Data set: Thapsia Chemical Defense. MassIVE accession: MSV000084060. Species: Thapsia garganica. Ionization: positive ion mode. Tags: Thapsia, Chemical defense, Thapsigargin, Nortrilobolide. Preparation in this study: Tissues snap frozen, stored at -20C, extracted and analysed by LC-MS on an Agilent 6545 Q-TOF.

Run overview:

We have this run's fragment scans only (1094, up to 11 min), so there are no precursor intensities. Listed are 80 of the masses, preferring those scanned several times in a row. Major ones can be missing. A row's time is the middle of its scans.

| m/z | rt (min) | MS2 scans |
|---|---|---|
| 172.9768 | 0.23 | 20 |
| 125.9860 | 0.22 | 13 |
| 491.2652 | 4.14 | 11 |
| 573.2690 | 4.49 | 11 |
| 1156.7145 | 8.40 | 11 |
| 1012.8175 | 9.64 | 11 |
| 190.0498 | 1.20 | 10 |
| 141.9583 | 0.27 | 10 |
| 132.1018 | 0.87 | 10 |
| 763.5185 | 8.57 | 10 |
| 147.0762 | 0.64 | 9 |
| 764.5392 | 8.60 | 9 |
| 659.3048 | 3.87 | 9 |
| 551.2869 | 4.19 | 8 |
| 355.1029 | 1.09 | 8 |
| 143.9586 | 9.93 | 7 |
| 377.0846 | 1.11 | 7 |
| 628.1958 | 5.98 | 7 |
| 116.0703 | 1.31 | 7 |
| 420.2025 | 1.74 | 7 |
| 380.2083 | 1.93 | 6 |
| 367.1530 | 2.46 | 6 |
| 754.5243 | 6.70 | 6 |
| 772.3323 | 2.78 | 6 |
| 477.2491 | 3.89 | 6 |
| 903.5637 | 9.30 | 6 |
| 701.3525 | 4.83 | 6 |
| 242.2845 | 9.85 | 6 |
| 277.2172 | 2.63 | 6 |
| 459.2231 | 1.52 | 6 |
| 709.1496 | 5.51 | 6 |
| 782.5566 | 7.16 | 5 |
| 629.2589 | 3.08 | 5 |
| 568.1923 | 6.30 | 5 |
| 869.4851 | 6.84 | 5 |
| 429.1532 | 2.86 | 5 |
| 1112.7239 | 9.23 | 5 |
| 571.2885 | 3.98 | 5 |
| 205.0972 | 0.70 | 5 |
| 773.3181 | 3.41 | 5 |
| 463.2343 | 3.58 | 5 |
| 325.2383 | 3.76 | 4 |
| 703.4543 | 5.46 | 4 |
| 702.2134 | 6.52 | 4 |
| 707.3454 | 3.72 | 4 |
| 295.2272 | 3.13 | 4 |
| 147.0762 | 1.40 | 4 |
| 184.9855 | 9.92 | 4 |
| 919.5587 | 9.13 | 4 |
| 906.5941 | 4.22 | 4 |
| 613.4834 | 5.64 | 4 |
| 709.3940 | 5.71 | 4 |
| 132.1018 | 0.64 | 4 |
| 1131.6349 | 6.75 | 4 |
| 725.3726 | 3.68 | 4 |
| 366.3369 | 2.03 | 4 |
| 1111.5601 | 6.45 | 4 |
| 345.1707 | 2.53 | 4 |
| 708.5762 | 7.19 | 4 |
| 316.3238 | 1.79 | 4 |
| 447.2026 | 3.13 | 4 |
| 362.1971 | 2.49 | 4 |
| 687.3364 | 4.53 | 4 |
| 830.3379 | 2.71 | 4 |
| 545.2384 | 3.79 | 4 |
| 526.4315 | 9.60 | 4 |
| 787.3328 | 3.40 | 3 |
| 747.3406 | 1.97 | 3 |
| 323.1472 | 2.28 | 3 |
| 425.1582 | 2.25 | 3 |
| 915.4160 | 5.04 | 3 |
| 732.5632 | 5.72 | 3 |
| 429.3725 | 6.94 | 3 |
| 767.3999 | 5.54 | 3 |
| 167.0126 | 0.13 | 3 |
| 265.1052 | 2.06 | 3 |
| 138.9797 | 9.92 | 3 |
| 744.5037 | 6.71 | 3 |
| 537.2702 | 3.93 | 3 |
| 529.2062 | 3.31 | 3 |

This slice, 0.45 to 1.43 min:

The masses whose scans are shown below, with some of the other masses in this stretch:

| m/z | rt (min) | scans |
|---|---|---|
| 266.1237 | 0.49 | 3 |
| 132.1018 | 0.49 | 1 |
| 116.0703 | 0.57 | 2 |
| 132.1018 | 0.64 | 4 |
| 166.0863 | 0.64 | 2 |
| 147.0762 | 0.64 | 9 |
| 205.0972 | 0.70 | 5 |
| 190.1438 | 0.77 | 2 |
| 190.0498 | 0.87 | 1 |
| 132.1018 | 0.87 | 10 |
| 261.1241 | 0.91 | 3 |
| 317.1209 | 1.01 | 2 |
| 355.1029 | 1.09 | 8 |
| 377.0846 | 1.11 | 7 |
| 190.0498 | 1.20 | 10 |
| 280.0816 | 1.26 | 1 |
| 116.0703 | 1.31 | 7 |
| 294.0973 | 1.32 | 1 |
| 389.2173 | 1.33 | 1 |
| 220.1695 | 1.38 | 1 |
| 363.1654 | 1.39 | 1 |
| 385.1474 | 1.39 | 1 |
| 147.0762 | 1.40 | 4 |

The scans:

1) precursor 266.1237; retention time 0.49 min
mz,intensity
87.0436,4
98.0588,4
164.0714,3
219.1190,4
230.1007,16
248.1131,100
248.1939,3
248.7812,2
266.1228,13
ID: Ion C10H20NO7+, likely [M+H]+ of C10H19NO7; structure open. Likely class: Carboxylic acids and derivatives.
Peaks:
  m/z 87.0436 C4H7O2+
  m/z 230.1007 C10H16NO5+ (loss of 2 H2O)
  m/z 248.1131 C10H18NO6+ (loss of H2O)
  m/z 266.1228 C10H20NO7+ (precursor)
Structure candidates for C10H19NO7 [M+H]+, most likely first:
  1-[(3-carboxypropyl)amino]-1-deoxy-fructofuranose, O=C(O)CCCNCC1(O)OC(CO)C(O)C1O, p=12%
  O=C(O)CCCNCC1(O)OCC(O)C(O)C1O, p=8%
  O=C(O)CCCNCC(=O)C(O)C(O)C(O)CO, p=6%
  O=CC(NCCCC(=O)O)C(O)C(O)C(O)CO (in silico), p=3%
  not listed, p=71%

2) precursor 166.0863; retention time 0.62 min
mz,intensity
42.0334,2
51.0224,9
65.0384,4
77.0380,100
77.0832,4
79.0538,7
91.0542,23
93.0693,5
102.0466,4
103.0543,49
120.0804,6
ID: Phenylalanine, C9H11NO2, [M+H]+, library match (level 2). SMILES NC(Cc1ccccc1)C(=O)O. Belongs to Organic acids and derivatives / Carboxylic acids and derivatives.
Peaks:
  m/z 42.0334 C2H4N+
  m/z 51.0224 C4H3+
  m/z 65.0384 C5H5+
  m/z 77.0380 C6H5+ phenyl
  m/z 79.0538 C6H7+ (*c1ccccc1)
  m/z 91.0542 C7H7+ benzyl/tropylium
  m/z 93.0693 C7H9+ (*Cc1ccccc1)
  m/z 103.0543 C8H7+ (loss of CH5NO2)
  m/z 120.0804 C8H10N+ phenylalanine immonium

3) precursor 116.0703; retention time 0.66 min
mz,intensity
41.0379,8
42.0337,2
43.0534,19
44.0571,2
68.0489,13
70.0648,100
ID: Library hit: Proline; C5H9NO2; [M+H]+; O=C(O)C1CCCN1. Belongs to Carboxylic acids and derivatives.
Peaks:
  m/z 41.0379 C3H5+ (loss of C2H5NO2)
  m/z 42.0337 C2H4N+ (loss of C3H6O2)
  m/z 43.0534 C3H7+ (loss of C2H3NO2)
  m/z 68.0489 C4H6N+ (loss of CH4O2)
  m/z 70.0648 C4H8N+ pyrrolinium (proline/pyrrolidine immonium)

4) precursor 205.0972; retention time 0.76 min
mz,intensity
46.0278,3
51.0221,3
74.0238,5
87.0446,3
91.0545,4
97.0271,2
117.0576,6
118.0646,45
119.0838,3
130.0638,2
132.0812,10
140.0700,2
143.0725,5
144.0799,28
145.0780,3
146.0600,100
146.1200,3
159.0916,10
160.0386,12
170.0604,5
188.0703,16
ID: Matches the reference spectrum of Tryptophan. Formula C11H12N2O2, ion [M+H]+, structure NC(Cc1c[nH]c2ccccc12)C(=O)O.
Peaks:
  m/z 74.0238 C2H4NO2+
  m/z 91.0545 C7H7+
  m/z 118.0646 C8H8N+ (*c1c[nH]c2ccccc12)
  m/z 132.0812 C9H10N+ (*Cc1c[nH]c2ccccc12)
  m/z 144.0799 C10H10N+ (loss of CH3NO2)
  m/z 146.0600 C9H8NO+ (loss of C2H5NO)
  m/z 159.0916 C10H11N2+ tryptophan immonium
  m/z 170.0604 C11H8NO+ (loss of H2O + NH3)
  m/z 188.0703 C11H10NO2+ (loss of NH3)

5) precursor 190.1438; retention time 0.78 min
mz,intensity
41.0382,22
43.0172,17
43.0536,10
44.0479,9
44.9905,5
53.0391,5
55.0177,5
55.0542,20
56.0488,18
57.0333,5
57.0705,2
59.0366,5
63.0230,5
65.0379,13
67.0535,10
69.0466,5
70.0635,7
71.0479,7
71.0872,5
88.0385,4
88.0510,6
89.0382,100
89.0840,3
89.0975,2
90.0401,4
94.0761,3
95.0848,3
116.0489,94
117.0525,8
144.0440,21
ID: Ion formula probably C9H20NO3+. A better scan would help confirm this.
Peaks:
  m/z 41.0382 C3H5+
  m/z 43.0172 C2H3O+
  m/z 43.0536 C3H7+
  m/z 53.0391 C4H5+
  m/z 55.0177 C3H3O+
  m/z 55.0542 C4H7+
  m/z 56.0488 C3H6N+
  m/z 57.0333 C3H5O+
  m/z 63.0230 C5H3+
  m/z 65.0379 C5H5+
  m/z 67.0535 C5H7+
  m/z 88.0385 C3H6NO2+
  m/z 89.0382 C7H5+

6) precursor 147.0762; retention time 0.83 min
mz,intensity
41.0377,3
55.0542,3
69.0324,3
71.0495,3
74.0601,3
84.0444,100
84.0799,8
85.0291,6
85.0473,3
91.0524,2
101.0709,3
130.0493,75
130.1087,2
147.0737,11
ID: [M+H]+, C5H10N2O3, N=C(O)CCC(N)C(=O)O, Glutamine [level 2].
Peaks:
  m/z 84.0444 C4H6NO+ (loss of CH5NO2)
  m/z 85.0291 C4H5O2+ (loss of CH6N2O)
  m/z 101.0709 C4H9N2O+ (loss of CH2O2)
  m/z 130.0493 C5H8NO3+ (loss of NH3)

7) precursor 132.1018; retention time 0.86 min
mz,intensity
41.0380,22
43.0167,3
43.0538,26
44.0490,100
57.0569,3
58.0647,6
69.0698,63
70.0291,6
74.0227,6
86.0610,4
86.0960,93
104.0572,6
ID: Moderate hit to Leucine, CC(C)CC(N)C(=O)O; C6H13NO2 as [M+H]+. The formula is firmer than the structure. Could also be Isoleucine (CCC(C)C(N)C(=O)O).
Peaks:
  m/z 41.0380 C3H5+ (loss of C3H9NO2)
  m/z 43.0538 C3H7+ (loss of C3H7NO2)
  m/z 44.0490 C2H6N+ (loss of C4H8O2)
  m/z 69.0698 C5H9+ (loss of CH5NO2)
  m/z 86.0960 C5H12N+ (loss of CH2O2)

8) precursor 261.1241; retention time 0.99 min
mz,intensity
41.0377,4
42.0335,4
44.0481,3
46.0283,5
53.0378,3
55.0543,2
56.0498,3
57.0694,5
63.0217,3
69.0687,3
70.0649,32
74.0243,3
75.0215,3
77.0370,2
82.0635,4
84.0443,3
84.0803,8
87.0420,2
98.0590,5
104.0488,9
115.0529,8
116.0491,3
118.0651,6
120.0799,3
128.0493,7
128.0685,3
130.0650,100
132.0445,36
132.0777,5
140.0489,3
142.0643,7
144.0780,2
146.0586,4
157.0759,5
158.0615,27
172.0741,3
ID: Ion C14H17N2O3+, likely [M+H]+ of C14H16N2O3; structure open.
Peaks:
  m/z 46.0283 CH4NO+
  m/z 57.0694 C4H9+
  m/z 70.0649 C4H8N+
  m/z 84.0803 C5H10N+
  m/z 98.0590 C5H8NO+
  m/z 104.0488 C7H6N+
  m/z 118.0651 C8H8N+
  m/z 128.0493 C9H6N+
  m/z 130.0650 C9H8N+
  m/z 132.0445 C8H6NO+
  m/z 142.0643 C10H8N+
  m/z 157.0759 C10H9N2+

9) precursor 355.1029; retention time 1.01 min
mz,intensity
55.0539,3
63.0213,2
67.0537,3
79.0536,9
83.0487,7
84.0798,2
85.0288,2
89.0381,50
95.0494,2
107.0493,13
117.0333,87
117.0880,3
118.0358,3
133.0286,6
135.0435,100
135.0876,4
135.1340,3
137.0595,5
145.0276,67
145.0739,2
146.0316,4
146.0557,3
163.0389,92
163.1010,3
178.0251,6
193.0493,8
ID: Chlorogenic Acid, C16H18O9, [M+H]+, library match (level 2). SMILES O=C(C=Cc1ccc(O)c(O)c1)OC1CC(O)(C(=O)O)CC(O)C1O Could also be Cryptochlorogenic acid (O=C(C=Cc1ccc(O)c(O)c1)OC1C(O)CC(O)(C(=O)O)CC1O).
Peaks:
  m/z 55.0539 C4H7+
  m/z 67.0537 C5H7+
  m/z 79.0536 C6H7+
  m/z 83.0487 C5H7O+
  m/z 85.0288 C4H5O2+
  m/z 89.0381 C7H5+
  m/z 95.0494 C6H7O+
  m/z 107.0493 C7H7O+
  m/z 117.0333 C8H5O+
  m/z 135.0435 C8H7O2+
  m/z 145.0276 C9H5O2+
  m/z 163.0389 C9H7O3+

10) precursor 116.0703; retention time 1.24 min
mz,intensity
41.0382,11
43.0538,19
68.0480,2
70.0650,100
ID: [M+H]+ of C5H9NO2; best candidate, uncertain: Proline, O=C(O)C1CCCN1. Likely class: Carboxylic acids and derivatives.
Peaks:
  m/z 41.0382 C3H5+ (loss of C2H5NO2)
  m/z 43.0538 C3H7+ (loss of C2H3NO2)
  m/z 70.0650 C4H8N+ (loss of CH2O2)
Structure candidates for C5H9NO2 [M+H]+, most likely first:
  Proline, O=C(O)C1CCCN1, p=60%
  not listed, p=40%

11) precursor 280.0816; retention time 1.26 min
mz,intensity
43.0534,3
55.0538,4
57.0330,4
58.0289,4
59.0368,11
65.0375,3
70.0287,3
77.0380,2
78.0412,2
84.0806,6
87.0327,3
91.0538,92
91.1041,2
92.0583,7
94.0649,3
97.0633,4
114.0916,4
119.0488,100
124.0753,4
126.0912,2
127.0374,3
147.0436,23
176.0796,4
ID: Ion C13H14NO6+, likely [M+H]+ of C13H13NO6; structure open.
Peaks:
  m/z 55.0538 C4H7+
  m/z 84.0806 C5H10N+
  m/z 91.0538 C7H7+
  m/z 119.0488 C8H7O+
  m/z 147.0436 C9H7O2+
Structure candidates for C13H13NO6 [M+H]+, most likely first:
  N-Coumaroyl-aspartic acid, O=C(O)CC(NC(=O)C=Cc1ccc(O)cc1)C(=O)O, p=48%
  not listed, p=52%

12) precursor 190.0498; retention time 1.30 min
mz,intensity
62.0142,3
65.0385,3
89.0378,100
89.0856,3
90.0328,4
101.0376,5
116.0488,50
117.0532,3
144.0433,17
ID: Kynurenic acid, C10H7NO3, [M+H]+, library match (level 2). SMILES O=C(O)c1cc(O)c2ccccc2n1. (Quinolines and derivatives).
Peaks:
  m/z 65.0385 C5H5+
  m/z 89.0378 C7H5+
  m/z 90.0328 C6H4N+
  m/z 101.0376 C8H5+ (loss of C2H3NO3)
  m/z 116.0488 C8H6N+ (loss of C2H2O3)
  m/z 144.0433 C9H6NO+ (loss of CH2O2)

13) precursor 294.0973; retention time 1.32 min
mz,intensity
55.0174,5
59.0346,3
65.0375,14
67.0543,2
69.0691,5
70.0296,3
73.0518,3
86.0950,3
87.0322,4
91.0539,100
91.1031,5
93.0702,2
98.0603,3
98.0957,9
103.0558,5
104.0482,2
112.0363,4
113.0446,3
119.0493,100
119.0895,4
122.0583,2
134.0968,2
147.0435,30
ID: Ion formula probably C14H16NO6+.
Peaks:
  m/z 55.0174 C3H3O+
  m/z 65.0375 C5H5+
  m/z 69.0691 C5H9+
  m/z 91.0539 C7H7+
  m/z 98.0957 C6H12N+
  m/z 119.0493 C8H7O+
  m/z 147.0435 C9H7O2+

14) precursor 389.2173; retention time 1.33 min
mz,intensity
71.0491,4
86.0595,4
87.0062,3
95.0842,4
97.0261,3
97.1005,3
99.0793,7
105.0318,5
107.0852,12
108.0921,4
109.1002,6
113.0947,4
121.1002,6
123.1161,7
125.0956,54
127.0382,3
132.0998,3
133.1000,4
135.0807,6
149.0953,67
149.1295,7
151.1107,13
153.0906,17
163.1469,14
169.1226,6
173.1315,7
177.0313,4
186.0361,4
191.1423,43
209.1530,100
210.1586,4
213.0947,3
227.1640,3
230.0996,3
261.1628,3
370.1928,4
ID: Ion C19H33O8+, likely [M+H]+ of C19H32O8; structure open.
Peaks:
  m/z 99.0793 C6H11O+
  m/z 107.0852 C8H11+
  m/z 109.1002 C8H13+
  m/z 121.1002 C9H13+
  m/z 123.1161 C9H15+
  m/z 125.0956 C8H13O+
  m/z 133.1000 C10H13+
  m/z 135.0807 C9H11O+
  m/z 149.0953 C10H13O+
  m/z 151.1107 C10H15O+
  m/z 153.0906 C9H13O2+
  m/z 163.1469 C12H19+
  m/z 169.1226 C10H17O2+
  m/z 173.1315 C13H17+
  m/z 191.1423 C13H19O+
  m/z 209.1530 C13H21O2+

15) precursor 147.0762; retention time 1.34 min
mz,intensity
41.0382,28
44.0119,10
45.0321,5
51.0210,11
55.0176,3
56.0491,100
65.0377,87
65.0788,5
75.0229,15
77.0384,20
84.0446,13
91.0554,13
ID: Composition C5H11N2O3+; not identified further. A better scan would help confirm this.

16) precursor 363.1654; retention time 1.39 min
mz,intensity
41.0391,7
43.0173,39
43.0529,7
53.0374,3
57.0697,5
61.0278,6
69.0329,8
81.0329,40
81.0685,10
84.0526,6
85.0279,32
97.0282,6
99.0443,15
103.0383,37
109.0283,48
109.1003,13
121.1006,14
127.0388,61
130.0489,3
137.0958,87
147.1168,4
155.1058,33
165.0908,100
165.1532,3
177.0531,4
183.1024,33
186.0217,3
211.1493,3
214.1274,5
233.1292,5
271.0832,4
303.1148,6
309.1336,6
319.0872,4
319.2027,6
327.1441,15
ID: Ion C16H27O9+, likely [M+H]+ of C16H26O9; structure open.
Peaks:
  m/z 41.0391 C3H5+
  m/z 43.0173 C2H3O+
  m/z 57.0697 C4H9+
  m/z 61.0278 C2H5O2+
  m/z 69.0329 C4H5O+
  m/z 81.0329 C5H5O+
  m/z 85.0279 C4H5O2+
  m/z 97.0282 C5H5O2+
  m/z 99.0443 C5H7O2+
  m/z 103.0383 C4H7O3+
  m/z 109.0283 C6H5O2+
  m/z 109.1003 C8H13+
  m/z 121.1006 C9H13+
  m/z 127.0388 C6H7O3+
  m/z 137.0958 C9H13O+
  m/z 147.1168 C11H15+
  m/z 155.1058 C9H15O2+
  m/z 165.0908 C10H13O2+
  m/z 309.1336 C16H21O6+ (loss of 3 H2O)
  m/z 327.1441 C16H23O7+ (loss of 2 H2O)

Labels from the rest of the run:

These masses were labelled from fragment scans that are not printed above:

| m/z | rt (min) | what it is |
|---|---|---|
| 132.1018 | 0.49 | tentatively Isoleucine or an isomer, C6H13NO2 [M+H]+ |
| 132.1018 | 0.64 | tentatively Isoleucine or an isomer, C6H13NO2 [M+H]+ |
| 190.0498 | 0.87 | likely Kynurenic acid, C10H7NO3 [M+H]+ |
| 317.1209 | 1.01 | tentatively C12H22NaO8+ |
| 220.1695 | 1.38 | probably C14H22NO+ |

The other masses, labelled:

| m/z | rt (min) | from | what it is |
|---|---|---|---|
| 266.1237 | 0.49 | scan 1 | probably C10H19NO7 [M+H]+ |
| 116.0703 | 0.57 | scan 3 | putatively Proline, C5H9NO2 [M+H]+ |
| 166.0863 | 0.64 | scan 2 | putatively Phenylalanine, C9H11NO2 [M+H]+ |
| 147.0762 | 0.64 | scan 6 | putatively Glutamine, C5H10N2O3 [M+H]+ |
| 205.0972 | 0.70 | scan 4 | putatively Tryptophan, C11H12N2O2 [M+H]+ |
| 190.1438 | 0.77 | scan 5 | tentatively C9H20NO3+ |
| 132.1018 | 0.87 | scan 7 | tentatively Leucine or an isomer, C6H13NO2 [M+H]+ |
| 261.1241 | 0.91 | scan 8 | probably C14H16N2O3 [M+H]+ |
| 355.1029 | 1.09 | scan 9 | putatively Chlorogenic Acid or an isomer, C16H18O9 [M+H]+ |
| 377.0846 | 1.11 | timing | probably [M+Na]+ of the molecule that gives 355.1029 (putatively Chlorogenic Acid or an isomer) |
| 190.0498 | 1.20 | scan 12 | putatively Kynurenic acid, C10H7NO3 [M+H]+ |
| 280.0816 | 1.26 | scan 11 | probably C13H13NO6 [M+H]+ |
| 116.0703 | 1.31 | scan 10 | tentatively Proline, C5H9NO2 [M+H]+ |
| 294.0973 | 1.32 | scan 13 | tentatively C14H16NO6+ |
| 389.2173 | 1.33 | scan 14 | probably C19H32O8 [M+H]+ |
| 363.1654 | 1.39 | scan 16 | probably C16H26O9 [M+H]+ |
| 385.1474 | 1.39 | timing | probably [M+Na]+ of the molecule that gives 363.1654 (C16H26O9) |
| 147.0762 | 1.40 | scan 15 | probably C5H11N2O3+ |

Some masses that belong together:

- At 1.09 min, 2 masses probably come from one molecule, putatively Chlorogenic Acid or an isomer (C16H18O9): 355.1029 [M+H]+ and 377.0846 [M+Na]+.
- At 1.39 min, 2 masses probably come from one molecule, C16H26O9: 363.1654 [M+H]+ and 385.1474 [M+Na]+.